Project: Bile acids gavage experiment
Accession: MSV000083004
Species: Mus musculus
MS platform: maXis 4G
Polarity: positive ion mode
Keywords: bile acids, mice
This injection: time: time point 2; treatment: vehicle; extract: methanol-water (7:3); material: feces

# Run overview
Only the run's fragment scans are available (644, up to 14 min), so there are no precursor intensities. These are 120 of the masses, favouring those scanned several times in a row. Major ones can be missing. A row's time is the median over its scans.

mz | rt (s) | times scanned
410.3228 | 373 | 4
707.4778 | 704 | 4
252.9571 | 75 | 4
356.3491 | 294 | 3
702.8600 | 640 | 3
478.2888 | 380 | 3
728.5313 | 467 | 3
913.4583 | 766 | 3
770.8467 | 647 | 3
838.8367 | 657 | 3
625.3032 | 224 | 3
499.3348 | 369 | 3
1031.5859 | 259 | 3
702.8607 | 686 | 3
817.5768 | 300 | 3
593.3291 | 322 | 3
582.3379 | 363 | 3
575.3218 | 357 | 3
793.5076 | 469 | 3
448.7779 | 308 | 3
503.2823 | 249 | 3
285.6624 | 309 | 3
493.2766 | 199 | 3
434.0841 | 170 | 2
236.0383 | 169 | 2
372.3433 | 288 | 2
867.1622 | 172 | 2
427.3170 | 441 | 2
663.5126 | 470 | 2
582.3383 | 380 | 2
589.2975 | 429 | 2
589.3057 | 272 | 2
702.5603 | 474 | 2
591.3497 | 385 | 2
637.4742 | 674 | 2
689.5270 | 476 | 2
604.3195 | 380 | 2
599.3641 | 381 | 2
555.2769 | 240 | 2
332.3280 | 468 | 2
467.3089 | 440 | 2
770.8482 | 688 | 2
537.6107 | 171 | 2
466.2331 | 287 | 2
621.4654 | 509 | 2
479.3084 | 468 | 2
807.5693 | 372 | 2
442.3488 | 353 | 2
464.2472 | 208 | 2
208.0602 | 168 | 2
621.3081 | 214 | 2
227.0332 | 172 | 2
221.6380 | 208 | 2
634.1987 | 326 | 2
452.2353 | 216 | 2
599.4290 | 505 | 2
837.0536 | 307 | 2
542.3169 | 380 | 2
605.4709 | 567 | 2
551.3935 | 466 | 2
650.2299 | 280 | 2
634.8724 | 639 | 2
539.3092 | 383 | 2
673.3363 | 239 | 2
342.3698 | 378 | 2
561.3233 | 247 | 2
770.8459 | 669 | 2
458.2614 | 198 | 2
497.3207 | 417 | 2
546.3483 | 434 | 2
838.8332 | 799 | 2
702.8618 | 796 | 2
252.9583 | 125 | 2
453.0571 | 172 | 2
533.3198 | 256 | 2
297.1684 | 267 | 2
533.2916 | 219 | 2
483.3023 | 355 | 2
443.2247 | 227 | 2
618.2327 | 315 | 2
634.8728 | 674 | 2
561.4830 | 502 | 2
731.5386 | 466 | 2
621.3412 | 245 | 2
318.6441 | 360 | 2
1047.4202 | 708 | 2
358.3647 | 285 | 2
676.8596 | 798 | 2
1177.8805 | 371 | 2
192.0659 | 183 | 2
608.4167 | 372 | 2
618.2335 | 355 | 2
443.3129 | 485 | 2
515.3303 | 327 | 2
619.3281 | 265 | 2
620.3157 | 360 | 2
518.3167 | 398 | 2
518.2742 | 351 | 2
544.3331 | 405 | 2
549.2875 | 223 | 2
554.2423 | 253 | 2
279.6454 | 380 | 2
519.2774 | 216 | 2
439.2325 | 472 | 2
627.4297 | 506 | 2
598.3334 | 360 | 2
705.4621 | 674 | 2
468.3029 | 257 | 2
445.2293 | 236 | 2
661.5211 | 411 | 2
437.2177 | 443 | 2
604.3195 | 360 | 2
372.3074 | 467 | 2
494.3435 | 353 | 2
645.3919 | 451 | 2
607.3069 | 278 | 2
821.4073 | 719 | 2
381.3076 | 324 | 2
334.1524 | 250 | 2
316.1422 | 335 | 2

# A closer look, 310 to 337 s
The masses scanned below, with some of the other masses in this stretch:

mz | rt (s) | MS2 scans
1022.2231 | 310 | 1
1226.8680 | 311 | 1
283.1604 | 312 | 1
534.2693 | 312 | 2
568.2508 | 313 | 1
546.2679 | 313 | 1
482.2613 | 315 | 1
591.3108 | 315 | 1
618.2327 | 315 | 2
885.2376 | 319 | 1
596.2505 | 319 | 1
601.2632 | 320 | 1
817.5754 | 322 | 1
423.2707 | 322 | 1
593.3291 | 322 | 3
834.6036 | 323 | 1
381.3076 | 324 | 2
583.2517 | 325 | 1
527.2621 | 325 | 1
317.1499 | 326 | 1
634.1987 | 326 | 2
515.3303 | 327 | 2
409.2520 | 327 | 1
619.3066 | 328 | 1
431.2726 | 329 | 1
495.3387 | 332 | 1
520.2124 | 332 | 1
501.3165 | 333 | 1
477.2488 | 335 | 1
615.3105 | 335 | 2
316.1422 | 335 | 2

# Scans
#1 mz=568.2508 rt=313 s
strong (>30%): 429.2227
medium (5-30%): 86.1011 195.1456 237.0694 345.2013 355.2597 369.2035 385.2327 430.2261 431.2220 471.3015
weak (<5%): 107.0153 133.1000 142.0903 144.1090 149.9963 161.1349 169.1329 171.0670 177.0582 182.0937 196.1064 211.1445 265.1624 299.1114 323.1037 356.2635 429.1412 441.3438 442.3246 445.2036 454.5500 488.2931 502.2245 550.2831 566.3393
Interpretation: Likely formula C26H43NO9S ([M+Na]+, ion C26H43NNaO9S+). Another ion of the same compound would help confirm this.
Peak formulas, by exact mass: 107.0153 C3H7O2S+; 161.1349 C9H21S+; 177.0582 C7H13O3S+; 182.0937 C11H13NNa+; 355.2597 C22H36NaO2+; 356.2635 C20H38NO2S+; 369.2035 C21H30NaO4+; 385.2327 C22H34NaO4+; 429.2227 C23H34NaO6+; 431.2220 C23H36NaO4S+

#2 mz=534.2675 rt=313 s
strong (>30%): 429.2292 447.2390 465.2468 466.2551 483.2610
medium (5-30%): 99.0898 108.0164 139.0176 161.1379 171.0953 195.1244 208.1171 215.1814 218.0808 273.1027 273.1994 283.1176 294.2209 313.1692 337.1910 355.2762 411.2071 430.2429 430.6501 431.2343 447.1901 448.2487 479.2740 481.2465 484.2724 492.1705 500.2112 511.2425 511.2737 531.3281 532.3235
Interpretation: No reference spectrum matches. Ranked ion formulas (unconfirmed): C28H40NO9+, score 0.28.

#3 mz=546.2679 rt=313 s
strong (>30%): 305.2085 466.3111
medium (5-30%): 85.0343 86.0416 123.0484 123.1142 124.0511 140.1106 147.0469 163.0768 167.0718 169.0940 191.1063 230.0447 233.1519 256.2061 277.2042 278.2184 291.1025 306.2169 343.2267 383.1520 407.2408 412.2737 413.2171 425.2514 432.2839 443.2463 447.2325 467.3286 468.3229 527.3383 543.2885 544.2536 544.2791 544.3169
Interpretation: Appears at about the same time as scan 1, and together they fit one molecule, C26H43NO9S, as [M+Na]+ there and [M+H]+ here. That would make the ion C26H44NO9S+.

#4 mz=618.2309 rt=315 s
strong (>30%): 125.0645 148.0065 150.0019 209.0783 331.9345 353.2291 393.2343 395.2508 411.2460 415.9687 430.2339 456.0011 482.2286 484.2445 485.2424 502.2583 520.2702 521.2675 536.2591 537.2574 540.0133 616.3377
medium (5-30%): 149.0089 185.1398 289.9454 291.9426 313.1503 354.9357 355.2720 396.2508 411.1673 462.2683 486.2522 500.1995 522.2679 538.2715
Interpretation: Likely formula C26H45NO10S2 ([M+Na]+, ion C26H45NNaO10S2+). This scan alone may not settle the call.
Peak formulas, by exact mass: 148.0065 C4H6NO3S+; 209.0783 C9H14NaO4+; 482.2286 C21H40NO7S2+; 520.2702 C26H43NNaO6S+ (H2O4S lost); 537.2574 C25H45O8S2+ (CNNaO2 lost); 538.2715 C24H44NO10S+ (C2HNaS lost)

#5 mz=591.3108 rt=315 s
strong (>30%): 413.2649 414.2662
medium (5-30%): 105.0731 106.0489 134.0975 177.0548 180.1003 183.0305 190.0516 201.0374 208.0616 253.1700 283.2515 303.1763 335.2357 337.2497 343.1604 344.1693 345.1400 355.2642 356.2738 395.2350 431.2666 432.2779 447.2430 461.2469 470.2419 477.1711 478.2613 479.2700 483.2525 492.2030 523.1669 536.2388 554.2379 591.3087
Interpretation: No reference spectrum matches. No formula scored well. Low-mass fragments fit 134.0975 C9H12N+, 106.0489 C3H8NO3+.

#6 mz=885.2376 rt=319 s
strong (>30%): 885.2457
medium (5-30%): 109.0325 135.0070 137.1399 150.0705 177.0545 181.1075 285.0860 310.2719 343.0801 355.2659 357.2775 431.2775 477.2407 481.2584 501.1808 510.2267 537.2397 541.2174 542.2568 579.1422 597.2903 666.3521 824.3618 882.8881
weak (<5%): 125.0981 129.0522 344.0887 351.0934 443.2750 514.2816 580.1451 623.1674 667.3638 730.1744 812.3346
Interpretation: Likely COc1cc(C=CC(=O)OCC2OC(COC(C)=O)(OC3OC(COC(C)=O)C(OC(C)=O)C(O)C3OC(C)=O)C(OC(=O)C=Cc3ccc(O)c(OC)c3)C2O)ccc1O or a close isomer (C40H46O21, [M+Na]+). Likely class: Carboxylic acids and derivatives. This scan alone may not settle the call.
Peak formulas, by exact mass: 129.0522 C4H10NaO3+; 177.0545 C10H9O3+; 181.1075 C7H17O5+; 351.0934 C13H19O11+; 355.2659 C24H35O2+; 885.2457 C40H46NaO21+ precursor
Candidates for C40H46O21 [M+Na]+, with the chance of each: COc1cc(C=CC(=O)OCC2OC(COC(C)=O)(OC3OC(COC(C)=O)C(OC(C)=O)C(O)C3OC(C)=O)C(OC(=O)C=Cc3ccc(O)c(OC)c3)C2O)ccc1O (16%); COc1cc(C=CC(=O)OCC2OC(COC(C)=O)(OC3OC(COC(C)=O)C(O)C(OC(C)=O)C3OC(C)=O)C(OC(=O)C=Cc3ccc(O)c(OC)c3)C2O)ccc1O (9%); COc1cc(C=CC(=O)OCC2OC(COC(C)=O)(OC3OC(COC(C)=O)C(OC(C)=O)C(OC(C)=O)C3O)C(OC(=O)C=Cc3ccc(O)c(OC)c3)C2O)ccc1O (5%); COc1cc(C=CC(=O)OCC2OC(CO)(OC3OC(COC(C)=O)C(OC(C)=O)C(O)C3OC(C)=O)C(OC(=O)C=Cc3ccc(OC(C)=O)c(OC)c3)C2O)ccc1O (in silico) (4%); none of these (66%)

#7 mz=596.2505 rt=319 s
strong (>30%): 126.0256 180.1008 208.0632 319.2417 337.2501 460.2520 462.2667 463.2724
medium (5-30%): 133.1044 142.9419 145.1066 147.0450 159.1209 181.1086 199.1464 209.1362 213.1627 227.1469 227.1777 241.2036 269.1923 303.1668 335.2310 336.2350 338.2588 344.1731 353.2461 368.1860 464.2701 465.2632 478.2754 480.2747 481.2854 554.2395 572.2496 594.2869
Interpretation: Comes out with scan 4, and the two masses fit one molecule, C26H45NO10S2, as [M+Na]+ there and [M+H]+ here. Tentatively 3-Sulfocholyltaurine, CC(CCC(=O)NCCS(=O)(=O)O)C1CCC2C3C(O)CC4CC(OS(=O)(=O)O)CCC4(C)C3CC(O)C12C or a related isomer (C26H45NO10S2, [M+H]+). Likely class: Steroids and steroid derivatives.
Peak formulas, by exact mass: 133.1044 C7H17S+; 147.0450 C9H7O2+; 159.1209 C9H19S+; 180.1008 C10H14NO2+; 181.1086 C7H17O5+; 208.0632 C7H14NO4S+; 209.1362 C13H21S+; 213.1627 C16H21+; 227.1469 C13H23OS+; 319.2417 C24H31+; 338.2588 C24H34O+•; 353.2461 C24H33O2+; 460.2520 C22H38NO9+; 463.2724 C23H43O7S+; 481.2854 C23H45O8S+
Candidates for C26H45NO10S2 [M+H]+, with the chance of each: 3-Sulfocholyltaurine, CC(CCC(=O)NCCS(=O)(=O)O)C1CCC2C3C(O)CC4CC(OS(=O)(=O)O)CCC4(C)C3CC(O)C12C (30%); CC(CCC(=O)NCCS(=O)(=O)O)C1CCC2C3C(OS(=O)(=O)O)CC4CC(O)CCC4(C)C3CC(O)C12C (5%); none of these (65%)

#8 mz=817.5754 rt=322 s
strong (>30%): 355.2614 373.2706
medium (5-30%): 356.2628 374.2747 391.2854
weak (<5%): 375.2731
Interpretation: Best ion formula, uncertain: C48H81O10+.

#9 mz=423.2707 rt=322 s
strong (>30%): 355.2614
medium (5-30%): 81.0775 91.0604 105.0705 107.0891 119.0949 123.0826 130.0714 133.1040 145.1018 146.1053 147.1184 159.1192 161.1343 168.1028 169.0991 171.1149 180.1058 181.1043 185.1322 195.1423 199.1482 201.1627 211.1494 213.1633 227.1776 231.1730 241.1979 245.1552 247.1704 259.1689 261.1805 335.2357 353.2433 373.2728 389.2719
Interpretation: The ion is C24H39O6+.

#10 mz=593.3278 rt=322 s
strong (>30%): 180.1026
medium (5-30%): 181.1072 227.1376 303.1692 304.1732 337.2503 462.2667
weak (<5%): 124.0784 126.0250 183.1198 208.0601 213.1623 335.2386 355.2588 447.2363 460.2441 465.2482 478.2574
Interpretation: Likely formula C33H44N4O6 ([M+H]+, ion C33H45N4O6+). This scan alone may not settle the call.
Peak formulas, by exact mass: 180.1026 C10H14NO2+; 335.2386 C24H31O+; 337.2503 C19H33N2O3+; 355.2588 C19H35N2O4+; 460.2441 C24H34N3O6+; 462.2667 C29H36NO4+; 465.2482 C26H33N4O4+; 478.2574 C29H36NO5+
Candidates for C33H44N4O6 [M+H]+, with the chance of each: Urobilinogen, CCC1=C(C)C(Cc2[nH]c(Cc3[nH]c(CC4NC(=O)C(C)=C4CC)c(C)c3CCC(=O)O)c(CCC(=O)O)c2C)NC1=O (37%); none of these (63%)

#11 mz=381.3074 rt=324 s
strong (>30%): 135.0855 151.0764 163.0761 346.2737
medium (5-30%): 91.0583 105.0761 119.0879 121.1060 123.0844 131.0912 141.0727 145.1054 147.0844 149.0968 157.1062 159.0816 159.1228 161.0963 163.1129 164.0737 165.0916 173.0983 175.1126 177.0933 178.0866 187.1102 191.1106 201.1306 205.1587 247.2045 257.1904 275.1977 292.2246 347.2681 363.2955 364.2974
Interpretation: Best ion formula, uncertain: C22H41N2O3+.
Peak formulas, by exact mass: 149.0968 C10H13O+; 151.0764 C9H11O2+; 159.0816 C11H11O+; 161.0963 C11H13O+; 163.0761 C10H11O2+; 163.1129 C11H15O+; 165.0916 C10H13O2+; 175.1126 C12H15O+; 178.0866 C10H12NO2+; 205.1587 C14H21O+; 247.2045 C17H27O+; 346.2737 C22H36NO2+ (H2O + NH3 lost); 347.2681 C21H35N2O2+

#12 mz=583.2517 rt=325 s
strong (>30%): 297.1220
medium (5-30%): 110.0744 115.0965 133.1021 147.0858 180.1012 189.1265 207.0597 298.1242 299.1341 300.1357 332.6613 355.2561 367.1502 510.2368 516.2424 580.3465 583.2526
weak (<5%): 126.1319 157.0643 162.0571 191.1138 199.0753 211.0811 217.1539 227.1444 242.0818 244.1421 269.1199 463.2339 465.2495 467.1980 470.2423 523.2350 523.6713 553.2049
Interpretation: Likely formula C33H34N4O6 ([M+H]+, ion C33H35N4O6+).
Peak formulas, by exact mass: 133.1021 C10H13+; 157.0643 C11H9O+; 180.1012 C10H14NO2+; 217.1539 C10H21N2O3+; 227.1444 C16H19O+; 299.1341 C12H19N4O5+; 300.1357 C16H18N3O3+; 463.2339 C26H31N4O4+; 467.1980 C29H27N2O4+; 510.2368 C31H32N3O4+ (C2H3NO2 lost); 516.2424 C31H34NO6+ (C2HN3 lost); 523.2350 C31H31N4O4+ (C2H4O2 lost); 553.2049 C31H29N4O6+ (C2H6 lost); 583.2526 C33H35N4O6+ precursor

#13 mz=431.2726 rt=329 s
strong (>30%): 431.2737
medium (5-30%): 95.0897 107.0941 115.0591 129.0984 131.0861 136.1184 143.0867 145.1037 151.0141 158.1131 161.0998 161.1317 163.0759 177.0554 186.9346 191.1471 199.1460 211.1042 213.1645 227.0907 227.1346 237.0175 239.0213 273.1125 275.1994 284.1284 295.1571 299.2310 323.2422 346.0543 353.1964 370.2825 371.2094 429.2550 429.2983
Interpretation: Best ion formula, uncertain: C24H40NaO5+. This scan alone may not settle the call.

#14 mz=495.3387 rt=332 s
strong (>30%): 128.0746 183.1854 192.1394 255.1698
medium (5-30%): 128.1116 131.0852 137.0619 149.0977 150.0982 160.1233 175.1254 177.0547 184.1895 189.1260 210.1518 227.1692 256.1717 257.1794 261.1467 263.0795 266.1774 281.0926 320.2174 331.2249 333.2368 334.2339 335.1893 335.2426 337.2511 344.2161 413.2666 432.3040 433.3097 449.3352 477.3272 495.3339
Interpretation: Best ion formula, uncertain: C27H47N2O6+.
Peak formulas, by exact mass: 131.0852 C10H11+; 177.0547 C10H9O3+; 183.1854 C11H23N2+; 192.1394 C12H18NO+; 255.1698 C13H23N2O3+; 261.1467 C11H21N2O5+; 263.0795 C13H13NO5+•; 266.1774 C15H24NO3+; 333.2368 C16H33N2O5+; 335.2426 C17H35O6+; 433.3097 C25H41N2O4+ (C2H6O2 lost); 449.3352 C26H45N2O4+ (CH2O2 lost)

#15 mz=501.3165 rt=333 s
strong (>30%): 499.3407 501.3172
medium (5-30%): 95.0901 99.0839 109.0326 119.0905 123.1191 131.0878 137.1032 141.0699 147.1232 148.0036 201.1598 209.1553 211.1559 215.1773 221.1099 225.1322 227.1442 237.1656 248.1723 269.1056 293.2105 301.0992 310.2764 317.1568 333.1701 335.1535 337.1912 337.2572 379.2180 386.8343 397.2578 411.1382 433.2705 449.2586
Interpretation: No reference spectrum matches. No formula scored well. Low-mass fragments fit 147.1232 C5H15N4O+, 141.0699 C11H9+.

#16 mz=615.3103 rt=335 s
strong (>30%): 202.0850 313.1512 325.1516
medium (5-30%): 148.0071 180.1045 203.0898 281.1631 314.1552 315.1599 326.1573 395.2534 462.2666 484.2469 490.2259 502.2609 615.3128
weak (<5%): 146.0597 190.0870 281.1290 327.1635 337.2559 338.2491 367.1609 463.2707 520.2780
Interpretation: [M+Na]+ of C33H44N4O6; best candidate, uncertain: Urobilinogen, CCC1=C(C)C(Cc2[nH]c(Cc3[nH]c(CC4NC(=O)C(C)=C4CC)c(C)c3CCC(=O)O)c(CCC(=O)O)c2C)NC1=O. Likely class: Tetrapyrroles and derivatives.
Peak formulas, by exact mass: 146.0597 C9H8NO+; 337.2559 C16H34N4NaO2+; 462.2666 C29H36NO4+; 490.2259 C29H32NO6+; 615.3128 C33H44N4NaO6+ precursor
Candidates for C33H44N4O6 [M+Na]+, with the chance of each: Urobilinogen, CCC1=C(C)C(Cc2[nH]c(Cc3[nH]c(CC4NC(=O)C(C)=C4CC)c(C)c3CCC(=O)O)c(CCC(=O)O)c2C)NC1=O (53%); CCC1=C(C)C(Cc2[nH]c(Cc3[nH]c(CC4NC(=O)C(CC)=C4C)c(C)c3CCC(=O)O)c(CCC(=O)O)c2C)NC1=O (16%); none of these (31%)

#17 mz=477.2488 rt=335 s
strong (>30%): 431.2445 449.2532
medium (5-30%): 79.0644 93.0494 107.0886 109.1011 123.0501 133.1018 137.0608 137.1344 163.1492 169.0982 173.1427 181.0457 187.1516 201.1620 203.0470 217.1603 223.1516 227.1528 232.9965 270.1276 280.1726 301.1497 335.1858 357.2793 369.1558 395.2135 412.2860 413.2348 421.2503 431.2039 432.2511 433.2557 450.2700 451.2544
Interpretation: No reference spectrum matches. Ranked ion formulas (unconfirmed): C27H33N4O4+, score 0.08. Neutral losses: CH2O2 to 431.2445, CH2O2 + H2O to 413.2348. Low-mass fragments fit 163.1492 C12H19+, 133.1018 C10H13+, 109.1011 C8H13+.

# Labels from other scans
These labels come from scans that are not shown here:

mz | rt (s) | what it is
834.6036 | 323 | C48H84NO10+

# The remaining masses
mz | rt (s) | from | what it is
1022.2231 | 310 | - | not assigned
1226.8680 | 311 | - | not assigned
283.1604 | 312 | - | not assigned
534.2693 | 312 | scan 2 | not assigned
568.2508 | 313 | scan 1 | probably C26H43NO9S [M+Na]+
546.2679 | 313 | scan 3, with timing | probably [M+H]+ of the molecule that gives 568.2508 (C26H43NO9S)
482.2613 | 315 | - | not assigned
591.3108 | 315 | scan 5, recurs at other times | not assigned (perhaps background, or a peak's tail)
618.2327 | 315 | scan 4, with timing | probably [M+Na]+ of the molecule that gives 596.2505 (tentatively 3-Sulfocholyltaurine or an isomer)
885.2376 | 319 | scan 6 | likely COc1cc(C=CC(=O)OCC2OC(COC(C)=O)(OC3OC(COC(C)=O)C(OC(C)=O)C(O)C3OC(C)=O)C(OC(=O)C=Cc3ccc(O)c(OC)c3)C2O)ccc1O or an isomer, C40H46O21 [M+Na]+
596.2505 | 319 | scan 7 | tentatively 3-Sulfocholyltaurine or an isomer, C26H45NO10S2 [M+H]+
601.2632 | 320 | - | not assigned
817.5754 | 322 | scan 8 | tentatively C48H81O10+
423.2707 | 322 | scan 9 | probably C24H39O6+
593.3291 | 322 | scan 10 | probably C33H44N4O6 [M+H]+
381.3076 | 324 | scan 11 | tentatively C22H41N2O3+
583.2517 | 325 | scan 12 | probably C33H34N4O6 [M+H]+
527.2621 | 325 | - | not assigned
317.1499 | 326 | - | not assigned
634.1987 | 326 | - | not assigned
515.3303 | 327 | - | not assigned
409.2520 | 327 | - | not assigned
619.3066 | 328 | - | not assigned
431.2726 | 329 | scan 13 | tentatively C24H40NaO5+
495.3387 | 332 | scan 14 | tentatively C27H47N2O6+
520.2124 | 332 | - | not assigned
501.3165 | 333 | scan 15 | not assigned
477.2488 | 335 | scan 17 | not assigned
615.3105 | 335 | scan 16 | tentatively Urobilinogen, C33H44N4O6 [M+Na]+
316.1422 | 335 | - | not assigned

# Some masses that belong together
- At 313 s, 2 masses probably come from one molecule, C26H43NO9S: 568.2508 [M+Na]+ and 546.2679 [M+H]+.
- At 319 s, 2 masses probably come from one molecule, tentatively 3-Sulfocholyltaurine or an isomer (C26H45NO10S2): 596.2505 [M+H]+ and 618.2327 [M+Na]+.